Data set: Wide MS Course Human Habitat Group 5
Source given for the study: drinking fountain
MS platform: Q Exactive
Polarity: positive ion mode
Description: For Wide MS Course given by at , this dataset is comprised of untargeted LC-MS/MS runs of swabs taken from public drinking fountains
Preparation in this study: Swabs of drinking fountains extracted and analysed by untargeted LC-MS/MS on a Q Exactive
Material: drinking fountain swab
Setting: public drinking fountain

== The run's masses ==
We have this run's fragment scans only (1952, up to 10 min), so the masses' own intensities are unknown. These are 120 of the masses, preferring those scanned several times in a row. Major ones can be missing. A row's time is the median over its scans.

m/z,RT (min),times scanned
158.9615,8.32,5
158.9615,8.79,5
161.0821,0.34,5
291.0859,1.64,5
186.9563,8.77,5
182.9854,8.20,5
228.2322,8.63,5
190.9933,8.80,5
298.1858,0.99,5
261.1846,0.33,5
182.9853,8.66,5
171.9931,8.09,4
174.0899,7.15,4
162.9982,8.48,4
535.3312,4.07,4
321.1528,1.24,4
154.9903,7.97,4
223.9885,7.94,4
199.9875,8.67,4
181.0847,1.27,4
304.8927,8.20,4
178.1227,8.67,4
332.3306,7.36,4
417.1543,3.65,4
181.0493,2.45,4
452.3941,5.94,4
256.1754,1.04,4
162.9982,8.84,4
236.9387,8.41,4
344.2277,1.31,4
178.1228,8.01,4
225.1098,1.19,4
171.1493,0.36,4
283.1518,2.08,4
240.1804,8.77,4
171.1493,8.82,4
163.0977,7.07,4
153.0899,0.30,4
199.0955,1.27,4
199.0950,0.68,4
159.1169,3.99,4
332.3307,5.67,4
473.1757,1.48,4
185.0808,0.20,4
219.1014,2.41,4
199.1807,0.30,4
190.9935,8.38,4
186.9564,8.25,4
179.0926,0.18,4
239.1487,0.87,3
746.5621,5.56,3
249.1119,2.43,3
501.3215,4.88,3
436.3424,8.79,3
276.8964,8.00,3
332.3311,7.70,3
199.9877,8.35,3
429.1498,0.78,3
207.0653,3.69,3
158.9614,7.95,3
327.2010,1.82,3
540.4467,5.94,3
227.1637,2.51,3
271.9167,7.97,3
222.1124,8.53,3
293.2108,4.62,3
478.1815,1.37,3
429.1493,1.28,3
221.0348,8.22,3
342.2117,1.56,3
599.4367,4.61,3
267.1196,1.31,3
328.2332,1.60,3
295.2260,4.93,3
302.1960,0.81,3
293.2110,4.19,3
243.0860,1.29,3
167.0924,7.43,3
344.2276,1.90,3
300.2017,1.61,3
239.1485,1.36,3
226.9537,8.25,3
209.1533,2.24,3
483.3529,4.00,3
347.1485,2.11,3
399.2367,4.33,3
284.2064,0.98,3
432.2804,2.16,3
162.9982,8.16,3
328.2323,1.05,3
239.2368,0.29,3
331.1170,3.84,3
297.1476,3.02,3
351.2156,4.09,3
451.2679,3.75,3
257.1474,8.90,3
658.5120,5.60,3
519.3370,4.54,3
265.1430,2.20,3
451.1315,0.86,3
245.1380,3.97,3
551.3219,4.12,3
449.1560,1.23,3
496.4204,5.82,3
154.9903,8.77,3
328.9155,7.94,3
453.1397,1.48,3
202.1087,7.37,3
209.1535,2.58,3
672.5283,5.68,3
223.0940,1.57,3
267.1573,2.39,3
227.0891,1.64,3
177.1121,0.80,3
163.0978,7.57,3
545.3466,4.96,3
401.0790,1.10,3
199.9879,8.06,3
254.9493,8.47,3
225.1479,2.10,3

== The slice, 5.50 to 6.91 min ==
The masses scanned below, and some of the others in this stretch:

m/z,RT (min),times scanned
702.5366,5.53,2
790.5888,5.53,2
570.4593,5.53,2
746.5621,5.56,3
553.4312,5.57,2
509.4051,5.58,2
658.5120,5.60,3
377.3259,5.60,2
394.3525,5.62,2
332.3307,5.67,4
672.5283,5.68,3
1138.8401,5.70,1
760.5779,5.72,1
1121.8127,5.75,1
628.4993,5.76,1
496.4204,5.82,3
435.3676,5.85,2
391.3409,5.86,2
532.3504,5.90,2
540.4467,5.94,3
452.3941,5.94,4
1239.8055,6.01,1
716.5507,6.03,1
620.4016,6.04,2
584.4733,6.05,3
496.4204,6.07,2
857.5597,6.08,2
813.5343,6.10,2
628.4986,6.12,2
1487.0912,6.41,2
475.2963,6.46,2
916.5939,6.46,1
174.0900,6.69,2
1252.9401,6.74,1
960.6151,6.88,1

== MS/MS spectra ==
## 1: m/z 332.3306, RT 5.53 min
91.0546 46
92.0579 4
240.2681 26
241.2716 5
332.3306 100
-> Benzyl-dimethyl-tetradecylammonium, CCCCCCCCCCCCCC[N+](C)(C)Cc1ccccc1 or a close isomer (C23H42N, [M]+). Confidence 0.94. Class: Benzene and substituted derivatives.
Annotated peaks:
332.3306 = C23H42N+ precursor
240.2681 = C16H34N+
91.0546 = C7H7+

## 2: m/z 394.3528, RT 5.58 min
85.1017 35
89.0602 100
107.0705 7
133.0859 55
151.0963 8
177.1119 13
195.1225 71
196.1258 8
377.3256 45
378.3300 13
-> C21H48NO5+; most likely C21H44O5 as [M+NH4]+. No structure assigned. Confidence 0.96. Class: Organooxygen compounds.
Annotated peaks:
377.3256 = C21H45O5+
195.1225 = C8H19O5+
151.0963 = C6H15O4+
107.0705 = C4H11O3+
85.1017 = C6H13+

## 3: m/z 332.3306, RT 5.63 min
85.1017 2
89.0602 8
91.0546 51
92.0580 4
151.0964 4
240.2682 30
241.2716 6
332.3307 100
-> Benzyl-dimethyl-tetradecylammonium, CCCCCCCCCCCCCC[N+](C)(C)Cc1ccccc1 or a close isomer (C23H42N, [M]+). Confidence 0.94. Class: Benzene and substituted derivatives.
Annotated peaks:
332.3307 = C23H42N+ precursor
240.2682 = C16H34N+
91.0546 = C7H7+
85.1017 = C6H13+

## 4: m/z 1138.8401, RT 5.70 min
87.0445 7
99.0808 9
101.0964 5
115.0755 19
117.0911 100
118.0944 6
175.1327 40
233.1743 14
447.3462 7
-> [M+NH4]+ of C57H116O20; best candidate, uncertain: CC(O)COC(C)COC(C)COC(C)COC(C)COC(C)COC(C)COC(C)COC(C)COC(C)COC(C)COC(C)COC(C)COC(C)COC(C)COC(C)COC(C)COC(C)COC(C)CO. Confidence 0.62.
Annotated peaks:
447.3462 = C28H47O4+
233.1743 = C12H25O4+
175.1327 = C9H19O3+
117.0911 = C6H13O2+
115.0755 = C6H11O2+
101.0964 = C6H13O+
99.0808 = C6H11O+
87.0445 = C4H7O2+
Candidates for C57H116O20 [M+NH4]+, with the chance of each:
0.62 CC(O)COC(C)COC(C)COC(C)COC(C)COC(C)COC(C)COC(C)COC(C)COC(C)COC(C)COC(C)COC(C)COC(C)COC(C)COC(C)COC(C)COC(C)COC(C)CO
0.38 none of these

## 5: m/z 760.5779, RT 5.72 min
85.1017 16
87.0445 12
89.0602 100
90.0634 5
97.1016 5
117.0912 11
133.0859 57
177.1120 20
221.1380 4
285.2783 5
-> C38H82NO13+; most likely C38H78O13 as [M+NH4]+. No structure assigned. Confidence 0.97. Class: Organooxygen compounds.
Annotated peaks:
285.2783 = C18H37O2+
221.1380 = C10H21O5+
117.0912 = C6H13O2+
97.1016 = C7H13+
89.0602 = C4H9O2+
87.0445 = C4H7O2+
85.1017 = C6H13+

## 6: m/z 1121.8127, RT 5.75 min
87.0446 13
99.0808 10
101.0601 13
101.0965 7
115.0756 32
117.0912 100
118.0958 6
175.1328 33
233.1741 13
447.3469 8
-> Appears at about the same time as scan 4, and together they fit one molecule, C57H116O20, as [M+NH4]+ there and [M+H]+ here. That would make the ion C57H117O20+.
Annotated peaks:
447.3469 = C28H47O4+
233.1741 = C12H25O4+
175.1328 = C9H19O3+
117.0912 = C6H13O2+
115.0756 = C6H11O2+
101.0965 = C6H13O+
101.0601 = C5H9O2+
99.0808 = C6H11O+
87.0446 = C4H7O2+

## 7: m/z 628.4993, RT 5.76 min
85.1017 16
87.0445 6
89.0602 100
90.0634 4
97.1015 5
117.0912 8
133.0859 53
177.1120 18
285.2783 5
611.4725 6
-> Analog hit: Polidocanol | CCCCCCCCCCCCOCCOCCOCCOCCOCCOCCOCCOCCOCCO | [M+NH4]+ | delta +28.0313 | +C2H4. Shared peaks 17, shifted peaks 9. Likely C32H66O10, observed as [M+NH4]+. Reads as C2H4 more (chain two carbons longer, or two methyls). The link is tentative.
Annotated peaks:
611.4725 = C32H67O10+
285.2783 = C18H37O2+
117.0912 = C6H13O2+
97.1015 = C7H13+
89.0602 = C4H9O2+
87.0445 = C4H7O2+
85.1017 = C6H13+

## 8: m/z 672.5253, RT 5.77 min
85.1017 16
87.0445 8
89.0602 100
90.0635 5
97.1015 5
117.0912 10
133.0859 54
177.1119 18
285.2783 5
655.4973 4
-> C34H74NO11+; most likely C34H70O11 as [M+NH4]+. No structure assigned. Confidence 0.98. Class: Organooxygen compounds.
Annotated peaks:
655.4973 = C34H71O11+
285.2783 = C18H37O2+
117.0912 = C6H13O2+
97.1015 = C7H13+
89.0602 = C4H9O2+
87.0445 = C4H7O2+
85.1017 = C6H13+
Candidates for C34H70O11 [M+NH4]+, with the chance of each:
0.50 CCCCCCCCCCCCCCOCCOCCOCCOCCOCCOCCOCCOCCOCCOCCO
0.50 none of these

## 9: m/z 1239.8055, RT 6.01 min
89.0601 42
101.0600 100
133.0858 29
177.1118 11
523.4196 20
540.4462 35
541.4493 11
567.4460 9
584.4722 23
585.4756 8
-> Fragments with one fitting formula: 101.0600 C5H9O2+, 89.0601 C4H9O2+. Possible markers: 89.0601 (polyethylene glycol unit). No confident formula. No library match.

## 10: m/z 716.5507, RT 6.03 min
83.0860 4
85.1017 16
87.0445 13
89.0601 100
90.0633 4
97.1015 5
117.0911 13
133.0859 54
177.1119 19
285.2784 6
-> Tentatively CCCCCCCCCCCCCCOCCOCCOCCOCCOCCOCCOCCOCCOCCOCCOCCO or a related isomer (C36H74O12, [M+NH4]+). Confidence 0.69. Class: Organooxygen compounds.
Annotated peaks:
285.2784 = C18H37O2+
117.0911 = C6H13O2+
97.1015 = C7H13+
89.0601 = C4H9O2+
87.0445 = C4H7O2+
85.1017 = C6H13+
83.0860 = C6H11+

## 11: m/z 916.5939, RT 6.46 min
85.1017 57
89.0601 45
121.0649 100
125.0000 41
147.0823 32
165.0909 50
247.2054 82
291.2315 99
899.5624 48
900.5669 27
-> Tentative composition C48H87NO13P+. Confidence 0.78.
Annotated peaks:
899.5624 = C48H84O13P+
291.2315 = C19H31O2+
247.2054 = C17H27O+
165.0909 = C10H13O2+
125.0000 = C2H6O4P+
121.0649 = C8H9O+
85.1017 = C6H13+

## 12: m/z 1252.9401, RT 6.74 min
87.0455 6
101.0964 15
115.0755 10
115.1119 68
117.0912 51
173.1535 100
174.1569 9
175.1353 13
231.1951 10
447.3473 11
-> Fragments with one fitting formula: 173.1535 C10H21O2+, 117.0912 C6H13O2+, 115.1119 C7H15O+, 115.0755 C6H11O2+, 101.0964 C6H13O+. No confident formula. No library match.

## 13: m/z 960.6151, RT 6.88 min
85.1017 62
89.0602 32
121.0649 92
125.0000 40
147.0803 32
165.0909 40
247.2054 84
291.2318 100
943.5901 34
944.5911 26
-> Neutral losses: NH3 to 943.5901. Fragments with one fitting formula: 121.0649 C8H9O+, 89.0602 C4H9O2+, 85.1017 C6H13+. Possible markers: 89.0602 (polyethylene glycol unit). No confident formula. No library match.

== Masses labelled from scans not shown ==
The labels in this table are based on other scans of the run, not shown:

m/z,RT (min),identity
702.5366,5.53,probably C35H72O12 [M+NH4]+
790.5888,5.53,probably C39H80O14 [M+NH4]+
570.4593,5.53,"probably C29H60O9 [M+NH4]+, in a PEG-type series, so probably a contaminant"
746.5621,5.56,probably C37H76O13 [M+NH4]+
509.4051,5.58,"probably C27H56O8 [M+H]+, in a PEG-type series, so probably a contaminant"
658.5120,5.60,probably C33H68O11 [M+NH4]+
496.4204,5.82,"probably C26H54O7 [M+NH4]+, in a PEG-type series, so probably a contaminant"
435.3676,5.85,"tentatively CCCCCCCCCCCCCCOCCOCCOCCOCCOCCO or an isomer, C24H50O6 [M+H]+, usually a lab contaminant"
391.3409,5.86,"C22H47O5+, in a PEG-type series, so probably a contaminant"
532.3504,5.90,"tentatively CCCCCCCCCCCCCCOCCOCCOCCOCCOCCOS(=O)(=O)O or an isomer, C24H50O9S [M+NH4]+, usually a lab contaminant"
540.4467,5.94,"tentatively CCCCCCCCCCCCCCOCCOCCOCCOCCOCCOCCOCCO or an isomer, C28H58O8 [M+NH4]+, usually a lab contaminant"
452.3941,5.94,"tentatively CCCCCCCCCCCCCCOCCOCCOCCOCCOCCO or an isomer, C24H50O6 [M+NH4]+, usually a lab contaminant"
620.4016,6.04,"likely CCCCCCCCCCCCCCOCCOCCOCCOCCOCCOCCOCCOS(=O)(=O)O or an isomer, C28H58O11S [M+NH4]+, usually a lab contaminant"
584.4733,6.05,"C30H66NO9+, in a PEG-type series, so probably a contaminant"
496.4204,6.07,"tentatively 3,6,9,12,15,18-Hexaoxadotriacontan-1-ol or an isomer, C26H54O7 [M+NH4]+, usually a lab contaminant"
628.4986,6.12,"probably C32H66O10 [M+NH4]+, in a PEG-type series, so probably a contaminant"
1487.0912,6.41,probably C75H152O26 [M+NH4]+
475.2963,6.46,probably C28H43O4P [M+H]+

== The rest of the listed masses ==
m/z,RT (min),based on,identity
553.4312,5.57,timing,"probably [M+H]+ of the molecule that gives 570.4593 (C29H60O9), in a PEG-type series, so probably a contaminant"
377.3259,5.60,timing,"probably [M+H]+ of the molecule that gives 394.3525 (C21H44O5), in a PEG-type series, so probably a contaminant"
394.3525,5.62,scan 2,"probably C21H44O5 [M+NH4]+, in a PEG-type series, so probably a contaminant"
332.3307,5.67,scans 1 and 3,"Benzyl-dimethyl-tetradecylammonium or an isomer, C23H42N [M]+, usually a lab contaminant"
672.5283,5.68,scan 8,probably C34H70O11 [M+NH4]+
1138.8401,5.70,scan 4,"tentatively CC(O)COC(C)COC(C)COC(C)COC(C)COC(C)COC(C)COC(C)COC(C)COC(C)COC(C)COC(C)COC(C)COC(C)COC(C)COC(C)COC(C)COC(C)COC(C)CO, C57H116O20 [M+NH4]+, usually a lab contaminant"
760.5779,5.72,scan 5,"probably C38H78O13 [M+NH4]+, in a PEG-type series, so probably a contaminant"
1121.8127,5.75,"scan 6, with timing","probably [M+H]+ of the molecule that gives 1138.8401 (C57H116O20), usually a lab contaminant"
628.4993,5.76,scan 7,"probably C32H66O10 [M+NH4]+, in a PEG-type series, so probably a contaminant"
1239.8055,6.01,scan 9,not assigned
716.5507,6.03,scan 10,"tentatively CCCCCCCCCCCCCCOCCOCCOCCOCCOCCOCCOCCOCCOCCOCCOCCO or an isomer, C36H74O12 [M+NH4]+, usually a lab contaminant"
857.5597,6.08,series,"probably a PEG-type polymer or detergent, in a series with steps of C2H4O"
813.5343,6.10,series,"probably a PEG-type polymer or detergent, in a series with steps of C2H4O"
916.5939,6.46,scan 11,tentatively C48H87NO13P+
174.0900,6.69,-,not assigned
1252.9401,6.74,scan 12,not assigned
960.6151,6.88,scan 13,not assigned

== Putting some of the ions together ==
- At 5.53 min, 2 masses probably come from one molecule, C29H60O9, in a PEG-type series, so probably a contaminant: 570.4593 [M+NH4]+ and 553.4312 [M+H]+.
- At 5.62 min, 2 masses probably come from one molecule, C21H44O5, in a PEG-type series, so probably a contaminant: 394.3525 [M+NH4]+ and 377.3259 [M+H]+.
- At 5.70 min, 2 masses probably come from one molecule, tentatively CC(O)COC(C)COC(C)COC(C)COC(C)COC(C)COC(C)COC(C)COC(C)COC(C)COC(C)COC(C)COC(C)COC(C)COC(C)COC(C)COC(C)COC(C)COC(C)CO (C57H116O20), usually a lab contaminant: 1138.8401 [M+NH4]+ and 1121.8127 [M+H]+.